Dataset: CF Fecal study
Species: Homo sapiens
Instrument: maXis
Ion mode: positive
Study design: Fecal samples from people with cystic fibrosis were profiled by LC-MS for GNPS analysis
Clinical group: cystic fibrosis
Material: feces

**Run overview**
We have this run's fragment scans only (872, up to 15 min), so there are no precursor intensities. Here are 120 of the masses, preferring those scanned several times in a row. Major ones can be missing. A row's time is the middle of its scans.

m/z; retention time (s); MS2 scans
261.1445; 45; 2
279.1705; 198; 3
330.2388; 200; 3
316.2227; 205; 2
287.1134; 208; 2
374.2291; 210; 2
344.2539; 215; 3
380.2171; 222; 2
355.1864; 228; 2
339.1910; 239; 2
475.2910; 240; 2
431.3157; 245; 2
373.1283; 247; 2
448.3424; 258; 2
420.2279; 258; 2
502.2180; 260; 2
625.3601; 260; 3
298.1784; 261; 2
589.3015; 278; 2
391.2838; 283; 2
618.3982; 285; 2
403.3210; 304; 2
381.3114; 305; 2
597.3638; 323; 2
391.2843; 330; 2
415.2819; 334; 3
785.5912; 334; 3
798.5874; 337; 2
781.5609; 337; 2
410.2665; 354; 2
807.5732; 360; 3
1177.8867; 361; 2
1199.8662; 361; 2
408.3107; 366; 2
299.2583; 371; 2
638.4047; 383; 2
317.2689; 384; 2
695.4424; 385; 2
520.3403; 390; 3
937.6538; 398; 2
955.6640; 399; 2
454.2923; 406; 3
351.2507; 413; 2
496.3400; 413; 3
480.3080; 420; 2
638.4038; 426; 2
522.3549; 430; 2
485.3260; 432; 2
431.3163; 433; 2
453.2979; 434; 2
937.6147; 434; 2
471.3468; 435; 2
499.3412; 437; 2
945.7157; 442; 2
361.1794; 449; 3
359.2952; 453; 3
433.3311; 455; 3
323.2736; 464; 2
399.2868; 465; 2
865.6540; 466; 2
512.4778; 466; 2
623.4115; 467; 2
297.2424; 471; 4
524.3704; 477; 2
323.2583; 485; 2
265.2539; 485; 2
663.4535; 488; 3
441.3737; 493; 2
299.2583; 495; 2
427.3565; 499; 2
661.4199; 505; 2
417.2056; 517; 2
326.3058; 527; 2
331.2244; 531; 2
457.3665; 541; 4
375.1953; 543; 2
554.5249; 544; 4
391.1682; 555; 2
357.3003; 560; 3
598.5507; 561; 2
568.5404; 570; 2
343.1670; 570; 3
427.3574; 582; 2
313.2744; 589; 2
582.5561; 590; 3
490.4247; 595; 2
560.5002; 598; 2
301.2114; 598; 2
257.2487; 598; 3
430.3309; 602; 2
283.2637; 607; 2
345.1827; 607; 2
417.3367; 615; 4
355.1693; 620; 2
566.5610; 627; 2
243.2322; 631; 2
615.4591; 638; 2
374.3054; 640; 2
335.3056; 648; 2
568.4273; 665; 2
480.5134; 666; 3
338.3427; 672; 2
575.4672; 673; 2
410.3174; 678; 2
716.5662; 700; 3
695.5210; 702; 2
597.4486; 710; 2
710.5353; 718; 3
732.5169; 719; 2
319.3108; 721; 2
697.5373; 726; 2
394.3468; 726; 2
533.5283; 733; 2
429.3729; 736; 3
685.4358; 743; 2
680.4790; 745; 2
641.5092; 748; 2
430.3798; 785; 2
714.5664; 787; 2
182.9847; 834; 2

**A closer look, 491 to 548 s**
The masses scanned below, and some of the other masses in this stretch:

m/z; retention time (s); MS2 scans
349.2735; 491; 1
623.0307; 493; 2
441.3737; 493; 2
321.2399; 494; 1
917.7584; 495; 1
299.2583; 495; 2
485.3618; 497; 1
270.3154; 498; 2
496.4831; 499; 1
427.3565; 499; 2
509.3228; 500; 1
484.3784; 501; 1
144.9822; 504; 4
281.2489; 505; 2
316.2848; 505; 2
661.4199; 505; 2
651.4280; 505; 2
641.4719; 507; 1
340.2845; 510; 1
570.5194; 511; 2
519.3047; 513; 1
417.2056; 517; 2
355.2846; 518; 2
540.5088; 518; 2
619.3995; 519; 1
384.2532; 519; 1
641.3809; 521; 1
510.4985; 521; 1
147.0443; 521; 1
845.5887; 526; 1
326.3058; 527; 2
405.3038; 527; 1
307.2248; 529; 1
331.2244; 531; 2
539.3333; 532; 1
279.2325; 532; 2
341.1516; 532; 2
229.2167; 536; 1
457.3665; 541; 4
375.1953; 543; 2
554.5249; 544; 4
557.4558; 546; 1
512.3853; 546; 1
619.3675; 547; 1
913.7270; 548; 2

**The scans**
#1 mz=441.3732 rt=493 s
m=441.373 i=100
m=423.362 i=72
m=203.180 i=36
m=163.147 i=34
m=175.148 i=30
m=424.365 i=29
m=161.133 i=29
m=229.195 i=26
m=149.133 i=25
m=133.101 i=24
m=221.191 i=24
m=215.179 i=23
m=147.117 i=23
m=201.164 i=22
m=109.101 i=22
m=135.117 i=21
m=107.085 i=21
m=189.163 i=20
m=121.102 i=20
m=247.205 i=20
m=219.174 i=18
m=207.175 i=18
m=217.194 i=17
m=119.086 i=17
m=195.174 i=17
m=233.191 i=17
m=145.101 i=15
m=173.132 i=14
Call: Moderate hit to Soyaspongenol C, CC1(C)C=CC2(C)CCC3(C)C(=CCC4C5(C)CCC(O)C(C)(CO)C5CCC43C)C2C1; C30H48O2 as [M+H]+. The formula is firmer than the structure.
Annotated peaks: 107.085 C8H11+ | 109.101 C8H13+ | 119.086 C9H11+ | 121.102 C9H13+ | 133.101 C10H13+ | 135.117 C10H15+ | 145.101 C11H13+ | 147.117 C11H15+ | 149.133 C11H17+ | 163.147 C12H19+ | 173.132 C13H17+ | 175.148 C13H19+ | 189.163 C14H21+ | 201.164 C15H21+ | 203.180 C15H23+ | 215.179 C16H23+ | 217.194 C16H25+ | 219.174 C15H23O+ | 229.195 C17H25+ | 233.191 C16H25O+ | 247.205 C17H27O+ | 423.362 C30H47O+ (loss of H2O) | 441.373 precursor

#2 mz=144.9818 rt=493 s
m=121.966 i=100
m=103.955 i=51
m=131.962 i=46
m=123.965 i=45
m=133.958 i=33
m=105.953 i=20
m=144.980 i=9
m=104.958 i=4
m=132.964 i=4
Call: Reads as inorganic or metal-containing ion.

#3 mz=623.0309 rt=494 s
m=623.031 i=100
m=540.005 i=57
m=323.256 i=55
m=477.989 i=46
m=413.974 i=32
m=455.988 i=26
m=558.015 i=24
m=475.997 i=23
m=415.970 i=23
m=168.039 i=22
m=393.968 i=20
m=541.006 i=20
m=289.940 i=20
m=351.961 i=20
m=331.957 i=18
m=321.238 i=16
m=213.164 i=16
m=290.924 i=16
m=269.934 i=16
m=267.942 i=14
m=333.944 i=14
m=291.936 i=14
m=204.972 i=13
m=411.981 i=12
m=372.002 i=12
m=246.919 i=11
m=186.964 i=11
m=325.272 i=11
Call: By mass alone: 168.039 C6H6N3O3+.

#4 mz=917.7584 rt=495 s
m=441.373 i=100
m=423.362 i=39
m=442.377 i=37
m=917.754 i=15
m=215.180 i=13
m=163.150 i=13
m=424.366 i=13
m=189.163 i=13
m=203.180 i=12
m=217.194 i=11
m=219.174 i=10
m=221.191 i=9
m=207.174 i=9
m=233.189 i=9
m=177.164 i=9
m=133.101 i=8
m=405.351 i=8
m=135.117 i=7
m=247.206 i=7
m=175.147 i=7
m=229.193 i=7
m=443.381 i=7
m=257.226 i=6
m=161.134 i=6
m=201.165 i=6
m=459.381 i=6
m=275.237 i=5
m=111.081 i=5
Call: The ion is C60H101O6+.
Annotated peaks: 111.081 C7H11O+ | 133.101 C10H13+ | 135.117 C10H15+ | 177.164 C13H21+ | 189.163 C14H21+ | 203.180 C15H23+ | 207.174 C14H23O+ | 215.180 C16H23+ | 217.194 C16H25+ | 219.174 C15H23O+ | 221.191 C15H25O+ | 233.189 C16H25O+ | 247.206 C17H27O+ | 257.226 C19H29+ | 275.237 C19H31O+ | 405.351 C30H45+ | 423.362 C30H47O+ | 441.373 C30H49O2+ | 459.381 C30H51O3+ | 917.754 precursor

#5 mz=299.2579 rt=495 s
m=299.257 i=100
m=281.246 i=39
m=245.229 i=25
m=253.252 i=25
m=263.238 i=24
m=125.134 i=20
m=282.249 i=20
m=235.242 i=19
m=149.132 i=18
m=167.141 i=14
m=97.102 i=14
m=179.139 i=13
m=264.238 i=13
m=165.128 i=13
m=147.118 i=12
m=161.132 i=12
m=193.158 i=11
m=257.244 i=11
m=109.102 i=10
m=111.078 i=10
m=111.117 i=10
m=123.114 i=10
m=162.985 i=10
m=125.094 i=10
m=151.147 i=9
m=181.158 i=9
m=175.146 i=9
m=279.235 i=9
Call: The ion is C18H35O3+. A better scan would help confirm this.

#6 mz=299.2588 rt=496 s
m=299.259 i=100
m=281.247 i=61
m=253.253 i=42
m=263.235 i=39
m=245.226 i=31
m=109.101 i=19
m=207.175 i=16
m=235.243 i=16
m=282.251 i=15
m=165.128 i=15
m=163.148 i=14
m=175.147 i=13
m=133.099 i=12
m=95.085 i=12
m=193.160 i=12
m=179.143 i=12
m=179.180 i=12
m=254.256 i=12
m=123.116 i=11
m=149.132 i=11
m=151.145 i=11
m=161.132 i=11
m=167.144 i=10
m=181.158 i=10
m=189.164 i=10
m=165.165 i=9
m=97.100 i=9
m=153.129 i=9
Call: C18H35O3+; most likely C18H34O3 as [M+H]+. No structure assigned.
Annotated peaks: 95.085 C7H11+ | 97.100 C7H13+ | 109.101 C8H13+ | 123.116 C9H15+ | 149.132 C11H17+ | 161.132 C12H17+ | 163.148 C12H19+ | 179.180 C13H23+ | 181.158 C12H21O+ | 235.243 C17H31+ (loss of CH2O2 + H2O) | 245.226 C18H29+ (loss of 3 H2O) | 253.253 C17H33O+ (loss of CH2O2) | 263.235 C18H31O+ (loss of 2 H2O) | 281.247 C18H33O2+ (loss of H2O) | 299.259 precursor
Chance of each structure for C18H34O3 [M+H]+: 10-Oxooctadecanoic acid, CCCCCCCCC(=O)CCCCCCCCC(=O)O (0.22) | FA 18:1+1O, CCCCCCCCC1OC1CCCCCCCC(=O)O (0.05) | none of these (0.73)

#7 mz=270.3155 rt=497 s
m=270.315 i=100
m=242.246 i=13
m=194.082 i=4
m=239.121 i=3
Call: Ion formula probably C18H40N+.

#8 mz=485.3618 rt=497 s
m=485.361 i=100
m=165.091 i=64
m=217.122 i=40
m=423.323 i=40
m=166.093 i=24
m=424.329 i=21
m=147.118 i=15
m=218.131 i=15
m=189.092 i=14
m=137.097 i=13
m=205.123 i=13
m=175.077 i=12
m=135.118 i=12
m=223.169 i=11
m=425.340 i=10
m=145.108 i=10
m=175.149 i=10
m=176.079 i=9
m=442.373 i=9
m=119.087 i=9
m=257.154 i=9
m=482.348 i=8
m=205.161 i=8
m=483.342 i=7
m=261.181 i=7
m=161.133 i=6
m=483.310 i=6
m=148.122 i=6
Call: Ion formula probably C31H49O4+.
Annotated peaks: 135.118 C10H15+ | 137.097 C9H13O+ | 147.118 C11H15+ | 161.133 C12H17+ | 165.091 C10H13O2+ | 205.123 C13H17O2+ | 217.122 C14H17O2+ | 223.169 C14H23O2+ | 257.154 C17H21O2+ | 423.323 C29H43O2+ (loss of C2H6O2) | 425.340 C29H45O2+ (loss of C2H4O2) | 485.361 precursor

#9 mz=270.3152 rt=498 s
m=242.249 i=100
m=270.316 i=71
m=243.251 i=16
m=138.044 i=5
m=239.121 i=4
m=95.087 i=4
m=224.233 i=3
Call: Ion formula probably C18H40N+. Much of the strong signal is not assigned to this ion.

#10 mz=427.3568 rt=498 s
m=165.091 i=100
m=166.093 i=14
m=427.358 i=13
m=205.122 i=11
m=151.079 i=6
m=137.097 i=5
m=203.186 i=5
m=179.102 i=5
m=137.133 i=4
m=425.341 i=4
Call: C29H47O2+; most likely C29H46O2 as [M+H]+. No structure assigned.
Annotated peaks: 137.133 C10H17+ | 165.091 C10H13O2+ | 205.122 C13H17O2+ | 427.358 precursor

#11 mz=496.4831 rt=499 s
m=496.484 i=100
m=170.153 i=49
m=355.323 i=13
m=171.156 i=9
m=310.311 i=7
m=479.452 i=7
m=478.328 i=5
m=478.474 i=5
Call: C30H62N3O2+; most likely C30H61N3O2 as [M+H]+. No structure assigned.
Annotated peaks: 170.153 C10H20NO+ | 310.311 C20H40NO+ | 478.474 C30H60N3O+ (loss of H2O) | 496.484 precursor
Chance of each structure for C30H61N3O2 [M+H]+: CCCCCCCCCCCCCCCC(=O)NCCCCNCCCNC(=O)CCCCCC (in silico) (0.11) | none of these (0.89)

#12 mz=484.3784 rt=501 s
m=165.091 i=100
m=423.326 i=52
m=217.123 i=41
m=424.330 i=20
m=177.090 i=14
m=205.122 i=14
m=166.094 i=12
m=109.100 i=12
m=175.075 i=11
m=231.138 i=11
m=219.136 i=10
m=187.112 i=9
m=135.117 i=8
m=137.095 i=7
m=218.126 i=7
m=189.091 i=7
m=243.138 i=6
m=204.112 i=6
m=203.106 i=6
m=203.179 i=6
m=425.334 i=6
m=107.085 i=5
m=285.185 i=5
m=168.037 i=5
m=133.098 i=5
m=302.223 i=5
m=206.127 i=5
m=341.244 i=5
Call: By mass alone: 135.117 C10H15+, 109.100 C8H13+, 107.085 C8H11+.

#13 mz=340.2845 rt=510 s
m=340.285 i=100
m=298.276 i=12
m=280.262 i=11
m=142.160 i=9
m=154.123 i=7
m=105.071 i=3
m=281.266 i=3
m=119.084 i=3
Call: The ion is C20H38NO3+.
Annotated peaks: 105.071 C8H9+ | 142.160 C9H20N+ | 154.123 C9H16NO+ | 280.262 C18H34NO+ (loss of C2H4O2) | 340.285 precursor

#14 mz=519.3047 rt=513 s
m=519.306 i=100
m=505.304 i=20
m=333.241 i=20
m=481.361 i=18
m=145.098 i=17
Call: The ion is C24H49NaO8P+. This ion alone may not settle the call.

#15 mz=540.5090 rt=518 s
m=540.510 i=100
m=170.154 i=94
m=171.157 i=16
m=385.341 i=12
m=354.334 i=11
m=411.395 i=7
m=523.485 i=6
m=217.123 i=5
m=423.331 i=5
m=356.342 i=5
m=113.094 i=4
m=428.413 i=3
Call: Ion formula probably C32H66N3O3+.
Annotated peaks: 170.154 C10H20NO+ | 217.123 C14H17O2+ | 354.334 C22H44NO2+ | 385.341 C22H45N2O3+ | 411.395 C25H51N2O2+ | 523.485 C32H63N2O3+ (loss of NH3) | 540.510 precursor

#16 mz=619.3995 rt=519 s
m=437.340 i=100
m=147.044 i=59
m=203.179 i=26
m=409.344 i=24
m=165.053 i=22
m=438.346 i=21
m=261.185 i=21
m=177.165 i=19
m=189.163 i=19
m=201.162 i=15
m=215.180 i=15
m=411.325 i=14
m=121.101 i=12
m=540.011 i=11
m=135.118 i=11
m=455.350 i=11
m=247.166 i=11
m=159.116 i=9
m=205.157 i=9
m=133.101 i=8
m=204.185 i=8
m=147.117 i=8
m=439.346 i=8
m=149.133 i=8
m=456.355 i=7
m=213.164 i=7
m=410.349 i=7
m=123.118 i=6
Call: [M+H]+ of C39H54O6; a weak lead is 3-O-cis-Coumaroylmaslinic acid, CC1(C)CCC2(C(=O)O)CCC3(C)C(=CCC4C5(C)CC(O)C(OC(=O)C=Cc6ccc(O)cc6)C(C)(C)C5CCC43C)C2C1 or something close to it.
Annotated peaks: 121.101 C9H13+ | 123.118 C9H15+ | 133.101 C10H13+ | 135.118 C10H15+ | 147.044 C9H7O2+ | 147.117 C11H15+ | 149.133 C11H17+ | 159.116 C12H15+ | 165.053 C9H9O3+ | 189.163 C14H21+ | 203.179 C15H23+ | 205.157 C14H21O+ | 213.164 C16H21+ | 215.180 C16H23+ | 261.185 C17H25O2+ | 409.344 C29H45O+ | 411.325 C28H43O2+ | 437.340 C30H45O2+ | 455.350 C30H47O3+
Chance of each structure for C39H54O6 [M+H]+: 3-O-cis-Coumaroylmaslinic acid, CC1(C)CCC2(C(=O)O)CCC3(C)C(=CCC4C5(C)CC(O)C(OC(=O)C=Cc6ccc(O)cc6)C(C)(C)C5CCC43C)C2C1 (0.12) | CC1CCC2(C(=O)O)CCC3(C)C(=CCC4C5(C)CC(O)C(OC(=O)C=Cc6ccc(O)cc6)C(C)(C)C5CCC43C)C2C1C (0.09) | none of these (0.79)

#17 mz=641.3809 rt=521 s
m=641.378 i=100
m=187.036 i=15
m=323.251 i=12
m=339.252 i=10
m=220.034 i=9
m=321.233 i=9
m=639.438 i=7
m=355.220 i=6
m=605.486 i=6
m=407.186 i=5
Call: Comes out with scan 16, and the two masses fit one molecule, C39H54O6, as [M+H]+ there and [M+Na]+ here. The ion is then C39H54NaO6+.

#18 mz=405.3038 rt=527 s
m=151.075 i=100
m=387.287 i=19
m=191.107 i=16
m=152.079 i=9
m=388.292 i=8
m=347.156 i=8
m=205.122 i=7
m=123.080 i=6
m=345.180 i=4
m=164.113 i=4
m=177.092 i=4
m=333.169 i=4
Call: Tentative formulas, best first: C22H45O4S+ 0.26.

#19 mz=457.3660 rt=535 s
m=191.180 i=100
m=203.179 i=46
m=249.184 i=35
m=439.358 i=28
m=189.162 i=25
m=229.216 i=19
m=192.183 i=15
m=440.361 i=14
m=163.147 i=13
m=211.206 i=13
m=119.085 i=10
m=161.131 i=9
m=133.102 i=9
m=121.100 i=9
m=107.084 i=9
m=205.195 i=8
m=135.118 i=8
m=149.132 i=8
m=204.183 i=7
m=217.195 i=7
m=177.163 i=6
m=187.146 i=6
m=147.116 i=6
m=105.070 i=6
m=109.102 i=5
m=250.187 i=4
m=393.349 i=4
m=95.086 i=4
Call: [M+H]+ of C30H48O3; a weak lead is Oleanolic acid, CC1(C)CCC2(C(=O)O)CCC3(C)C(=CCC4C5(C)CCC(O)C(C)(C)C5CCC43C)C2C1 or something close to it.
Annotated peaks: 95.086 C7H11+ | 105.070 C8H9+ | 109.102 C8H13+ | 119.085 C9H11+ | 121.100 C9H13+ | 133.102 C10H13+ | 147.116 C11H15+ | 149.132 C11H17+ | 177.163 C13H21+ | 191.180 C14H23+ | 203.179 C15H23+ | 205.195 C15H25+ | 211.206 C14H27O+ | 217.195 C16H25+ | 229.216 C14H29O2+ | 249.184 C16H25O2+ | 393.349 C29H45+ (loss of CH2O2 + H2O) | 439.358 C30H47O2+ (loss of H2O)
Chance of each structure for C30H48O3 [M+H]+: Oleanolic acid, CC1(C)CCC2(C(=O)O)CCC3(C)C(=CCC4C5(C)CCC(O)C(C)(C)C5CCC43C)C2C1 (0.20) | Ursolic acid, CC1CCC2(C(=O)O)CCC3(C)C(=CCC4C5(C)CCC(O)C(C)(C)C5CCC43C)C2C1C (0.12) | Katonic acid, CC1(C(=O)O)CCC2(C)CCC3(C)C(=CCC4C5(C)CCC(O)C(C)(C)C5CCC43C)C2C1 (0.07) | Ursolic acid (Malol), CC1CC(C(=O)O)C2CCC3(C)C(=CCC4C5(C)CCC(O)C(C)(C)C5CCC43C)C2C1C (0.05) | Oleanolic Acid (Caryophyllin), CC1(C)CC(C(=O)O)C2CCC3(C)C(=CCC4C5(C)CCC(O)C(C)(C)C5CCC43C)C2C1 (0.05) | none of these (0.51)

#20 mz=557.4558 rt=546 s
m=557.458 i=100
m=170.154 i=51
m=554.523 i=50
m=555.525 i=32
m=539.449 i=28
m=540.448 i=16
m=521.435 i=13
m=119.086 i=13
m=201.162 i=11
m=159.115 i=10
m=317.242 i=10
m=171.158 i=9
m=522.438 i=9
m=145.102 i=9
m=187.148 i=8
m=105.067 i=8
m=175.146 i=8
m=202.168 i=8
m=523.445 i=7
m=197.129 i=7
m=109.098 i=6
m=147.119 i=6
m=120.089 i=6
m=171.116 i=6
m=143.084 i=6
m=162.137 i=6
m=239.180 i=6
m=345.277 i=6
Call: Ion formula probably C36H61O4+.

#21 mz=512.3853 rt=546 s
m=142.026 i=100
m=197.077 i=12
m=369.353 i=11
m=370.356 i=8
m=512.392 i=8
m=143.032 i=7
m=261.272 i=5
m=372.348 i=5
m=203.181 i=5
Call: C29H55NO4P+; most likely C29H54NO4P as [M+H]+. No structure assigned.
Annotated peaks: 142.026 C2H9NO4P+ | 203.181 C15H23+ | 369.353 C27H45+ | 512.392 precursor
Chance of each structure for C29H54NO4P [M+H]+: CC(C)CCCC(C)C1CCC2C3CCC4CC(OP(=O)(O)OCCN)CCC4(C)C3CCC12C (in silico) (0.16) | none of these (0.84)

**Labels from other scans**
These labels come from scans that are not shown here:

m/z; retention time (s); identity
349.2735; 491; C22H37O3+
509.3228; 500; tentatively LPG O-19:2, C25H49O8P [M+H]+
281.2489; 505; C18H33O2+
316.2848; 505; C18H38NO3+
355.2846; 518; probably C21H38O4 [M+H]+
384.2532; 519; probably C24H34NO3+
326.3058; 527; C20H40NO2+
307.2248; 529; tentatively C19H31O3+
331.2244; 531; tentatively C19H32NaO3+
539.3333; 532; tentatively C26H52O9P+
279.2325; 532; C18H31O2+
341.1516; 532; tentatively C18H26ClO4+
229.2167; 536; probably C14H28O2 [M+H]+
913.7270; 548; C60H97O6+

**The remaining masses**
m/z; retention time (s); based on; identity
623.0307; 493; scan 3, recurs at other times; unassigned (perhaps background, or a peak's tail)
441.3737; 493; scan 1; tentatively Soyaspongenol C or an isomer, C30H48O2 [M+H]+
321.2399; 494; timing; probably [M+Na]+ of the molecule that gives 299.2583 (C18H34O3)
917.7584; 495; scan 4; C60H101O6+
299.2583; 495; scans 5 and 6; probably C18H34O3 [M+H]+
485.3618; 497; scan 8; tentatively C31H49O4+
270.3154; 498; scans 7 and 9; tentatively C18H40N+
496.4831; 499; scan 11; probably C30H61N3O2 [M+H]+
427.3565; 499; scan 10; probably C29H46O2 [M+H]+
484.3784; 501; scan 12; unassigned
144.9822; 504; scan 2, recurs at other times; probably an inorganic or metal-containing ion (perhaps background, or a peak's tail)
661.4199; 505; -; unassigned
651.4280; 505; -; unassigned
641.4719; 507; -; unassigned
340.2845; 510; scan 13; C20H38NO3+
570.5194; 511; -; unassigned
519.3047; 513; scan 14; probably C24H49NaO8P+
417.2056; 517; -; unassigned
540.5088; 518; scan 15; tentatively C32H66N3O3+
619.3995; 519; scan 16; tentatively 3-O-cis-Coumaroylmaslinic acid or an isomer, C39H54O6 [M+H]+
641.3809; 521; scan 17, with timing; probably [M+Na]+ of the molecule that gives 619.3995 (tentatively 3-O-cis-Coumaroylmaslinic acid or an isomer)
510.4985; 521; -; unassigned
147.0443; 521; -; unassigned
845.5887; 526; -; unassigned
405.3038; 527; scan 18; unassigned
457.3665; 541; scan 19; tentatively Oleanolic acid or an isomer, C30H48O3 [M+H]+
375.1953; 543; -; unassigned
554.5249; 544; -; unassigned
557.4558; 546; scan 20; tentatively C36H61O4+
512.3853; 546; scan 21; probably C29H54NO4P [M+H]+
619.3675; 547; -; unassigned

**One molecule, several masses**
- At 495 s, 2 masses probably come from one molecule, C18H34O3: 299.2583 [M+H]+ and 321.2399 [M+Na]+.
- At 519 s, 2 masses probably come from one molecule, tentatively 3-O-cis-Coumaroylmaslinic acid or an isomer (C39H54O6): 619.3995 [M+H]+ and 641.3809 [M+Na]+.